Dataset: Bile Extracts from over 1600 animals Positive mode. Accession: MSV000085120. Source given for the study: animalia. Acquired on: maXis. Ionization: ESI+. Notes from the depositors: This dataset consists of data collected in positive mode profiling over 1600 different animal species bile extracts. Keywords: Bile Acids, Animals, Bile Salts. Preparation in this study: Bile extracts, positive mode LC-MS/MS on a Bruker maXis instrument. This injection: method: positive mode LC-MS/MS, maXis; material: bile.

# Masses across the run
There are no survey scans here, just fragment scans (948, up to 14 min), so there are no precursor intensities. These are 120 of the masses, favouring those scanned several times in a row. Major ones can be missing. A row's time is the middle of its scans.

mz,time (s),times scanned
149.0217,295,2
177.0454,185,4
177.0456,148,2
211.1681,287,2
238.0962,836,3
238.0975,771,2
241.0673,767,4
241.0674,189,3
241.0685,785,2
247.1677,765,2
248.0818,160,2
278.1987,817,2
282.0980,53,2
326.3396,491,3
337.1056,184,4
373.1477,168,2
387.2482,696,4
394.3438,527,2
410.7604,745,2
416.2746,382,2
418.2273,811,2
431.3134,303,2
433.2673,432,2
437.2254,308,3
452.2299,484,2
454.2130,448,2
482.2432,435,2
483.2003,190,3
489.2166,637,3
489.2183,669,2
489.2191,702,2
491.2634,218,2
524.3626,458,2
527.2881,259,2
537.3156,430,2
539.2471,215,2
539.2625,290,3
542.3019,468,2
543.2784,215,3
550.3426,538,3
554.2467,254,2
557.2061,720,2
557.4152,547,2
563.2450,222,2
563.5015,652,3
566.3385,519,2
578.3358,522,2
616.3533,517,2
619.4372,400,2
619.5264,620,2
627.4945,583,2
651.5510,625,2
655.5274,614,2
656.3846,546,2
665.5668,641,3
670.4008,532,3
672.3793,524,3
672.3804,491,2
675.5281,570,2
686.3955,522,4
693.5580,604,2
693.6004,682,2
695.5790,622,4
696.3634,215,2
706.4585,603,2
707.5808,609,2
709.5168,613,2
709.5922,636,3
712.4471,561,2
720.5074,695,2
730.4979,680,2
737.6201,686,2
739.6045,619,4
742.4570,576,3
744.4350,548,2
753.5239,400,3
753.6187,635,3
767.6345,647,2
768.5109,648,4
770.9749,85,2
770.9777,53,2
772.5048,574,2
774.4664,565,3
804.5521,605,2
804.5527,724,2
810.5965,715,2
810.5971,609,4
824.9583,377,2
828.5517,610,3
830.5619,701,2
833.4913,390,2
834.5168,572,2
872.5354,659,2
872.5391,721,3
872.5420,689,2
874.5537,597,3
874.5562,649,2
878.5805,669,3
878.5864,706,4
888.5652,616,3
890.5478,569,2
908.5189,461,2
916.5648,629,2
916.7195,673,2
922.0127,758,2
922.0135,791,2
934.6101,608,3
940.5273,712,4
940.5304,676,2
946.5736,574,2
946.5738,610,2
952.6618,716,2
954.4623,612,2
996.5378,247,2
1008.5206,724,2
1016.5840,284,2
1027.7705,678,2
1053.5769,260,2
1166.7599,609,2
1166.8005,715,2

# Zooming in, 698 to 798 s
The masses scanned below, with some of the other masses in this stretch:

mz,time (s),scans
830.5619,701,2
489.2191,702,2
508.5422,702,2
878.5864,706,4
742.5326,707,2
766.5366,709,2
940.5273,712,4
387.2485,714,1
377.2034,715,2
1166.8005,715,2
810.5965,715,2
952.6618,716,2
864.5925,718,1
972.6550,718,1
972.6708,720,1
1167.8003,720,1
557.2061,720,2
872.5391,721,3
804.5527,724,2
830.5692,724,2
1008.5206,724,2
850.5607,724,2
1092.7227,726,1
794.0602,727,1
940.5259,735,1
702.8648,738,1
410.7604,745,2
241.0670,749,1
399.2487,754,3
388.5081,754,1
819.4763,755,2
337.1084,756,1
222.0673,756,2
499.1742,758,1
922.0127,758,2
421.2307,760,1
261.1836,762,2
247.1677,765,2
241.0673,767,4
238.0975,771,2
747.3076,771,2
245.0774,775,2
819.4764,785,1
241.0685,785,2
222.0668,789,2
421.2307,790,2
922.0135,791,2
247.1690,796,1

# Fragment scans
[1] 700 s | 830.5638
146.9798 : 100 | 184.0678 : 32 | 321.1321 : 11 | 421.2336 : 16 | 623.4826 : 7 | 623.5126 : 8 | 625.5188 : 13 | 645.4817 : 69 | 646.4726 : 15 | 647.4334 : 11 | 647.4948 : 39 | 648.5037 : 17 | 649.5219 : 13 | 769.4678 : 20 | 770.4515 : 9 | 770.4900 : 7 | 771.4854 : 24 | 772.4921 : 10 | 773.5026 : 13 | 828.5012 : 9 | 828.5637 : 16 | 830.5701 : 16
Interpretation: Probably PC O-38:6;O, C46H82NO8P, as [M+Na]+.
Peak assignments:
830.5701 = C46H82NNaO8P+ precursor
773.5026 = C43H75NaO8P+ (loss of C3H7N)
771.4854 = C43H73NaO8P+ (loss of C3H9N)
146.9798 = C2H5NaO4P+

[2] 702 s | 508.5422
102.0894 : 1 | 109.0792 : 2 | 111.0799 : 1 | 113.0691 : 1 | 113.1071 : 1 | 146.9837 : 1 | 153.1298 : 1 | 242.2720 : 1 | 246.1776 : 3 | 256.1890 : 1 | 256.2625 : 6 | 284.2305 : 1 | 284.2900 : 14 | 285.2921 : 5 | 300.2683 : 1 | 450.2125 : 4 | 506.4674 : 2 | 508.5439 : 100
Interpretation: Likely formula C34H69NO ([M+H]+, ion C34H70NO+).

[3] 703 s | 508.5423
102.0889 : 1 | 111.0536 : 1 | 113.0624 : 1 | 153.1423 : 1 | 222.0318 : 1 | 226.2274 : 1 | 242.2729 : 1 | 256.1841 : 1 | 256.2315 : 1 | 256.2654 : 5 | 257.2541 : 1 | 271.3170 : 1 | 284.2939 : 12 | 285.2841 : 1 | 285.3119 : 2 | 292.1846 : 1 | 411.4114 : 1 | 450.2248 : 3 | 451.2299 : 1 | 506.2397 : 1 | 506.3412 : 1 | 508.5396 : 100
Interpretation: Tentative composition C34H70NO+.
Structure candidates for C34H69NO [M+H]+, most likely first:
N-hexadecyloctadecanamide, CCCCCCCCCCCCCCCCCC(=O)NCCCCCCCCCCCCCCCC 13%
N-octadecylhexadecanamide, CCCCCCCCCCCCCCCCCCNC(=O)CCCCCCCCCCCCCCC 6%
none of these 81%
Peak assignments:
508.5396 = C34H70NO+ precursor
285.3119 = C19H41O+
284.2939 = C18H38NO+

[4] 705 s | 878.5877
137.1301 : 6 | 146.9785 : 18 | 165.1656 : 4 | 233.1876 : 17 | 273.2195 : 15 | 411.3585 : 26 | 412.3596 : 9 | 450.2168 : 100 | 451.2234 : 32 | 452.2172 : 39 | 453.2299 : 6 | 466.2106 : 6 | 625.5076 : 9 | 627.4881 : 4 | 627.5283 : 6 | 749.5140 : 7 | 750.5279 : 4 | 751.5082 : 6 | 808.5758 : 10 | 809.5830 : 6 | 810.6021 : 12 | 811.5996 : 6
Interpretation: Tentative composition C47H86NNaO10P+. This ion alone may not settle the call.
Peak assignments:
273.2195 = C19H29O+
233.1876 = C16H25O+
146.9785 = C3HNO6+•

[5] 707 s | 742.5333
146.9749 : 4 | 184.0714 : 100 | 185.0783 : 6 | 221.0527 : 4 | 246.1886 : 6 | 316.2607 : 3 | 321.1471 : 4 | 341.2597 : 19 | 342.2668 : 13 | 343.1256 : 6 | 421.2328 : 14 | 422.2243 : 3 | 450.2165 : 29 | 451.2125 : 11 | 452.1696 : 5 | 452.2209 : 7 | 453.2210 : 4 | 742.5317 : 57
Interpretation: Tentative composition C41H77NO8P+. Likely class: Glycerophospholipids. This scan alone may not settle the call.
Peak assignments:
742.5317 = C41H77NO8P+ precursor
421.2328 = C20H38O7P+
321.1471 = C21H21O3+
184.0714 = C5H15NO4P+

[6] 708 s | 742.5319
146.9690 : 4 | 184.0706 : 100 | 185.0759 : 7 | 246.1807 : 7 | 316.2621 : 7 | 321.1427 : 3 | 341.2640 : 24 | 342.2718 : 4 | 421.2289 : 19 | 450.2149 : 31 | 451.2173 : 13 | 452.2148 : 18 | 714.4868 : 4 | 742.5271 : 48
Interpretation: Tentative composition C41H77NO8P+. This scan alone may not settle the call.

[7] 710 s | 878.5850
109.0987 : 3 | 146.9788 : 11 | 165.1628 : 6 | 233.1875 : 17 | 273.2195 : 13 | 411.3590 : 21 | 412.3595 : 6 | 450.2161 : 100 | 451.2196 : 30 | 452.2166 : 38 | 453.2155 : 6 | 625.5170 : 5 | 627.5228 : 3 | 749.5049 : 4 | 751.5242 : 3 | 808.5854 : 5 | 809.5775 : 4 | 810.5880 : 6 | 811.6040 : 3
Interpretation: Tentative composition C47H86NNaO10P+. This ion alone may not settle the call.

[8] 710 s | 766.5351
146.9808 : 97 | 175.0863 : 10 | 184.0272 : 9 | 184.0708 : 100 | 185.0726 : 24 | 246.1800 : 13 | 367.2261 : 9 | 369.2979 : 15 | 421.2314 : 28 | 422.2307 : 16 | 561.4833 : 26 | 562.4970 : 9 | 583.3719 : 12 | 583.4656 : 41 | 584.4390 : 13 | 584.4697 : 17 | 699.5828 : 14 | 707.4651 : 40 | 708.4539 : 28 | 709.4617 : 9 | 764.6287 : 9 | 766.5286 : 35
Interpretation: Tentative composition C43H77NO8P+.
Peak assignments:
766.5286 = C43H77NO8P+ precursor
708.4539 = C39H67NO8P+ (loss of C4H10)
583.3719 = C32H56O7P+
562.4970 = C39H64NO+
561.4833 = C36H65O4+
421.2314 = C20H38O7P+
369.2979 = C22H41O4+

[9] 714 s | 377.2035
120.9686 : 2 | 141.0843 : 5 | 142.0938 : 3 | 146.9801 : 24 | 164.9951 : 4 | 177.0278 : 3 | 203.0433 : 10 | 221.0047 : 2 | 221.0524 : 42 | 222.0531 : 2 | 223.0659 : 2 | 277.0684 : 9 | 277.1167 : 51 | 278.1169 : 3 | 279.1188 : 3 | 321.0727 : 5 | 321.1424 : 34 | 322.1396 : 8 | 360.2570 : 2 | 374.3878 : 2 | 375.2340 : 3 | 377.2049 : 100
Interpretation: Likely formula C16H35O6P ([M+Na]+, ion C16H35NaO6P+). Likely class: Organic phosphoric acids and derivatives.
Structure candidates for C16H35O6P [M+Na]+, most likely first:
CCCCOCCOP(=O)(OCCCC)OCCOCCCC (in silico) 22%
none of these 78%
Peak assignments:
377.2049 = C16H35NaO6P+ precursor
321.1424 = C12H27NaO6P+ (loss of C4H8)
277.1167 = C10H23NaO5P+
221.0524 = C6H15NaO5P+
203.0433 = C6H13NaO4P+
177.0278 = C4H11NaO4P+
146.9801 = C2H5NaO4P+

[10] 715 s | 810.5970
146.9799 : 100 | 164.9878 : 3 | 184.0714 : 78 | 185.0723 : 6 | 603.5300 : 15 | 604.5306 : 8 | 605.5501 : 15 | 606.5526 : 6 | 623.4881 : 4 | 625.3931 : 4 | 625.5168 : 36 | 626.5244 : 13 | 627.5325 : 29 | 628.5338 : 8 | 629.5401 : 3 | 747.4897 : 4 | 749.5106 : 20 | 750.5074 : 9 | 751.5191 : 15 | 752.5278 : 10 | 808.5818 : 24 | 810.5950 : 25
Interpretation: Composition C44H86NNaO8P+; not identified further. Likely class: Glycerophospholipids.
Peak assignments:
810.5950 = C44H86NNaO8P+ precursor
751.5191 = C41H77NaO8P+ (loss of C3H9N)
627.5325 = C41H71O4+
625.5168 = C41H69O4+
605.5501 = C42H71NO+•
146.9799 = C2H5NaO4P+

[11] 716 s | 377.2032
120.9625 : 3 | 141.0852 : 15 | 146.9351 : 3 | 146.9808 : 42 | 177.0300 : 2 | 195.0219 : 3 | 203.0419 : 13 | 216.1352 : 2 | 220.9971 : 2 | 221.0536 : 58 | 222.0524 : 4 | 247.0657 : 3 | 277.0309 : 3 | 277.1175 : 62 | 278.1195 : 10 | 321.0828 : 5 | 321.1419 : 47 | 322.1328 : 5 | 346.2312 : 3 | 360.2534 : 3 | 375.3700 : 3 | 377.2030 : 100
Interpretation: No confident match or formula.

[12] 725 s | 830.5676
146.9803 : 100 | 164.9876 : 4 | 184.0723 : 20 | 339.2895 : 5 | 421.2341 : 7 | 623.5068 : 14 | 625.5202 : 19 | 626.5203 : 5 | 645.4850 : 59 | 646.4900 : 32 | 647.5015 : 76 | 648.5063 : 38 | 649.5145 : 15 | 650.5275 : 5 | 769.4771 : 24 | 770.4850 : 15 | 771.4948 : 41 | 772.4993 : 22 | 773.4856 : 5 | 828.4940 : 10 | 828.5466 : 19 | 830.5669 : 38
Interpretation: Lipid PC 38:5 (C46H82NO8P, [M+Na]+); chains and positions are not fixed.
Peak assignments:
830.5669 = C46H82NNaO8P+ precursor
772.4993 = C43H74NaO8P+•
647.5015 = C43H67O4+
645.4850 = C43H65O4+
146.9803 = C2H5NaO4P+

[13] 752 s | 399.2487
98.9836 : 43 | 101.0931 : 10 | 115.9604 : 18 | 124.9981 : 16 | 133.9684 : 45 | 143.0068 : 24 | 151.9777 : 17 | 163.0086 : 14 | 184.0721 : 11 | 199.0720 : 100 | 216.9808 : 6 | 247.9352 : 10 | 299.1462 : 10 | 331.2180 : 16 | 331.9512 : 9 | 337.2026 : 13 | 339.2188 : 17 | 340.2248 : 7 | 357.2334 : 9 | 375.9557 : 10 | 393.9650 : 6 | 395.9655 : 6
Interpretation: [M+H]+ of C18H39O7P; best candidate, uncertain: Tri(butoxyethyl)phosphate, CCCCOCCOP(=O)(OCCOCCCC)OCCOCCCC. Some main peaks are unassigned, so the spectrum may be mixed.

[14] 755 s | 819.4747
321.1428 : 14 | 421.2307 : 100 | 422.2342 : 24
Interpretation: Composition C36H78NaO14P2+; not identified further. Likely class: Organic phosphoric acids and derivatives.

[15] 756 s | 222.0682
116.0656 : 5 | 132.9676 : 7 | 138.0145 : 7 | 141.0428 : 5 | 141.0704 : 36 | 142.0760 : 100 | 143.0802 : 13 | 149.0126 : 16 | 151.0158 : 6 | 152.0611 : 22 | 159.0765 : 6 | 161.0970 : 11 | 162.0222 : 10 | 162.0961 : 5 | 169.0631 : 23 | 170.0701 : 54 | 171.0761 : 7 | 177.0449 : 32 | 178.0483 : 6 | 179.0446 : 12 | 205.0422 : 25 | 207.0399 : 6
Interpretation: Composition C12H13ClNO+; not identified further. This scan alone may not settle the call.

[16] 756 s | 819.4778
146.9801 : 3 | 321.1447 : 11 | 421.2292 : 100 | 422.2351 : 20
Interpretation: Composition C36H78NaO14P2+; not identified further. Likely class: Organic phosphoric acids and derivatives.
Peak assignments:
421.2292 = C18H39NaO7P+

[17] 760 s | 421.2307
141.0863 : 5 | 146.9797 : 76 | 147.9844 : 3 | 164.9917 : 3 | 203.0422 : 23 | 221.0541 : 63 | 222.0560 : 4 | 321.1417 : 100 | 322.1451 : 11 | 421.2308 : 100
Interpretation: Likely formula C18H39O7P ([M+Na]+, ion C18H39NaO7P+). Likely class: Organic phosphoric acids and derivatives.
Structure candidates for C18H39O7P [M+Na]+, most likely first:
Tri(butoxyethyl)phosphate, CCCCOCCOP(=O)(OCCOCCCC)OCCOCCCC 17%
none of these 83%
Peak assignments:
421.2308 = C18H39NaO7P+ precursor
321.1417 = C12H27NaO6P+
221.0541 = C6H15NaO5P+
203.0422 = C6H13NaO4P+

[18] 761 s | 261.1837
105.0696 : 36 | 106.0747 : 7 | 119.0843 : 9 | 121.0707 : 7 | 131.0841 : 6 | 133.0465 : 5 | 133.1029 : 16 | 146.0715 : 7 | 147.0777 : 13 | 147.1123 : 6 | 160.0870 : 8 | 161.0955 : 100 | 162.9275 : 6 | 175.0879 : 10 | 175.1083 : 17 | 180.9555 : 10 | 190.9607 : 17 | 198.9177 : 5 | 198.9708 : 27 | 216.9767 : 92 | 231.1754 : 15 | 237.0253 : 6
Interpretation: Small ions: 131.0841 C10H11+, 119.0843 C9H11+, 105.0696 C8H9+.

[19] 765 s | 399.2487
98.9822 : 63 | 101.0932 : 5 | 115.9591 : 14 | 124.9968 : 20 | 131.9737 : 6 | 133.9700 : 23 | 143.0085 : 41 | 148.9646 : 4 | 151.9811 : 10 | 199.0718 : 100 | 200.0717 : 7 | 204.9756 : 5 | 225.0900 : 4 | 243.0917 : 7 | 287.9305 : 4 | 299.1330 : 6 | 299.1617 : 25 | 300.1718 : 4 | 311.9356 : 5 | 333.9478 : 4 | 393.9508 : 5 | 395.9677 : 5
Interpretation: [M+H]+ of C18H39O7P; probably Tri(butoxyethyl)phosphate, CCCCOCCOP(=O)(OCCOCCCC)OCCOCCCC or a near isomer.

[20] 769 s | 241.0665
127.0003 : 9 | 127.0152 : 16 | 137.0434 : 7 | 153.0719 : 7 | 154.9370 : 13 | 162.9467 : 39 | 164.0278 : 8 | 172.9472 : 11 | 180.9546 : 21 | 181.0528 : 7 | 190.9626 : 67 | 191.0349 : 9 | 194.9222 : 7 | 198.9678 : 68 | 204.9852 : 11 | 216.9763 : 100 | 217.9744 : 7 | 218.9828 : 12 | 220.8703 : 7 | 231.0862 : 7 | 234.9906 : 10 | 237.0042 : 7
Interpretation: No annotation.

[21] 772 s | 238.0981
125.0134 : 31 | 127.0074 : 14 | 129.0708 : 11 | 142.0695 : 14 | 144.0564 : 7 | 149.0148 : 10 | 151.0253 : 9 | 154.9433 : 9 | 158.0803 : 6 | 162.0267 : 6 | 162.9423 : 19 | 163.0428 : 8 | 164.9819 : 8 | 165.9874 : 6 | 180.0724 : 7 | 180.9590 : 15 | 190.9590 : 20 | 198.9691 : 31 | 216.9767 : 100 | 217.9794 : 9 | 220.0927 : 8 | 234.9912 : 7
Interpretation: Tentative composition C13H17ClNO+. Some main peaks are unassigned, so the spectrum may be mixed.

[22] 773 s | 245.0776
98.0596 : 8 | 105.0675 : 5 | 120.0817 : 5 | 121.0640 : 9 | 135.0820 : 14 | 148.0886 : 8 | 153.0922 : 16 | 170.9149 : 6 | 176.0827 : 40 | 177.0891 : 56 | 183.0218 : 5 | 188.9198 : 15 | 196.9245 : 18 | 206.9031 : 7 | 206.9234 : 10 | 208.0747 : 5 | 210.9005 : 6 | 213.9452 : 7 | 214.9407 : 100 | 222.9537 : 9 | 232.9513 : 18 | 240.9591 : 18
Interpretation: Tentative composition C12H14NaO4+. Some main peaks are unassigned, so the spectrum may be mixed.

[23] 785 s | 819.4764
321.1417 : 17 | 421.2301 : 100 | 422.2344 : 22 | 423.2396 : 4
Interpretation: Composition C36H78NaO14P2+; not identified further. Likely class: Organic phosphoric acids and derivatives.
Peak assignments:
321.1417 = C12H27NaO6P+

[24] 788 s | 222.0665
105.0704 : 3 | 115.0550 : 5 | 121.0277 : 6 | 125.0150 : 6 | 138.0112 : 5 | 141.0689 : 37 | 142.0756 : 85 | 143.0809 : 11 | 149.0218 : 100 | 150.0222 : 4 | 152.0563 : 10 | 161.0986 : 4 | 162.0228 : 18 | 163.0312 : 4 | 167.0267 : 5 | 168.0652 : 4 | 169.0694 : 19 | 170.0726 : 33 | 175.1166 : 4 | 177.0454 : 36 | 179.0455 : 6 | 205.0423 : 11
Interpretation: Composition C12H13ClNO+; not identified further. This scan alone may not settle the call. Some main peaks are unassigned, so the spectrum may be mixed.

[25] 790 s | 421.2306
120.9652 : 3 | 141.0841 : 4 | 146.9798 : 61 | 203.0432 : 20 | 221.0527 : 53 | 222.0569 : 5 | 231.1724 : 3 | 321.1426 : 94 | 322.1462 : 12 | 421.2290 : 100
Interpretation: Composition C18H39NaO7P+; not identified further. Likely class: Organic phosphoric acids and derivatives.
Peak assignments:
421.2290 = C18H39NaO7P+ precursor
321.1426 = C12H27NaO6P+
221.0527 = C6H15NaO5P+
203.0432 = C6H13NaO4P+
146.9798 = C2H5NaO4P+

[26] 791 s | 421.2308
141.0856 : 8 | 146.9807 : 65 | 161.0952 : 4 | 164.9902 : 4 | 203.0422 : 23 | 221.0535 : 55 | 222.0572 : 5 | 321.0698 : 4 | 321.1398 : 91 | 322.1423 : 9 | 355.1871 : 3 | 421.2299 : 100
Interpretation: Composition C18H39NaO7P+; not identified further. Likely class: Organic phosphoric acids and derivatives.
Peak assignments:
421.2299 = C18H39NaO7P+ precursor
321.1398 = C12H27NaO6P+
221.0535 = C6H15NaO5P+
203.0422 = C6H13NaO4P+
161.0952 = C11H13O+
146.9807 = C2H5NaO4P+

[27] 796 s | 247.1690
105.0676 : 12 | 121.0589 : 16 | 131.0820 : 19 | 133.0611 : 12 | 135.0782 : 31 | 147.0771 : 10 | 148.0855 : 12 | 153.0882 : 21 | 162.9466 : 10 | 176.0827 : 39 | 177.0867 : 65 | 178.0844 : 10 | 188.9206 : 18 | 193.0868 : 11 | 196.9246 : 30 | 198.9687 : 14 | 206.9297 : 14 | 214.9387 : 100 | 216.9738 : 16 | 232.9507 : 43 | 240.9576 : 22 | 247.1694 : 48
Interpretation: Not annotated.

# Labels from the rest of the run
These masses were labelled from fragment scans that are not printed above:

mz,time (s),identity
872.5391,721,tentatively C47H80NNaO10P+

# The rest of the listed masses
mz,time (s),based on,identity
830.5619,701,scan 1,"likely PC O-38:6;O, C46H82NO8P [M+Na]+"
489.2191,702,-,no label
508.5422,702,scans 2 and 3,probably C34H69NO [M+H]+
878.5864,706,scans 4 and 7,tentatively C47H86NNaO10P+
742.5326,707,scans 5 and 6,tentatively C41H77NO8P+
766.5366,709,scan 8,tentatively C43H77NO8P+
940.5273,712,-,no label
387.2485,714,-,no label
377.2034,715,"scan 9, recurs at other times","probably C16H35O6P [M+Na]+ (perhaps background, or a peak's tail)"
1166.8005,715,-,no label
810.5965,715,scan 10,C44H86NNaO8P+
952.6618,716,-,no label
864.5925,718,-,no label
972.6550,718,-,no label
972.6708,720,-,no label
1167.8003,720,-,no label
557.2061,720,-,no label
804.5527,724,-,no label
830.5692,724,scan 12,"PC 38:5, C46H82NO8P [M+Na]+"
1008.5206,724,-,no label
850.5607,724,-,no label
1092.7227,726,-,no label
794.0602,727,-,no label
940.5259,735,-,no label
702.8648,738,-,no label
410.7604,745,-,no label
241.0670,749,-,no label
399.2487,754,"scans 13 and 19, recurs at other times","likely Tri(butoxyethyl)phosphate or an isomer, C18H39O7P [M+H]+, usually a lab contaminant (perhaps background, or a peak's tail)"
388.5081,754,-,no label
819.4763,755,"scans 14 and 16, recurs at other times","C36H78NaO14P2+ (perhaps background, or a peak's tail)"
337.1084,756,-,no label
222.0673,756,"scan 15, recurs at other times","probably C12H13ClNO+ (perhaps background, or a peak's tail)"
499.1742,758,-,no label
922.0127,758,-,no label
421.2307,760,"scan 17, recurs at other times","probably C18H39O7P [M+Na]+ (perhaps background, or a peak's tail)"
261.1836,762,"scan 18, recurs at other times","no label (perhaps background, or a peak's tail)"
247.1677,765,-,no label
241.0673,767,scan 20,no label
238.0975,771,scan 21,tentatively C13H17ClNO+ (the spectrum may be mixed)
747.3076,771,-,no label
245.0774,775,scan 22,tentatively C12H14NaO4+ (the spectrum may be mixed)
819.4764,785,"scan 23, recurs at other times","C36H78NaO14P2+ (perhaps background, or a peak's tail)"
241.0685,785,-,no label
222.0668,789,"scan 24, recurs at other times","probably C12H13ClNO+ (the spectrum may be mixed) (perhaps background, or a peak's tail)"
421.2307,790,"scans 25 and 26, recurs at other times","C18H39NaO7P+ (perhaps background, or a peak's tail)"
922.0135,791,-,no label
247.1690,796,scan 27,no label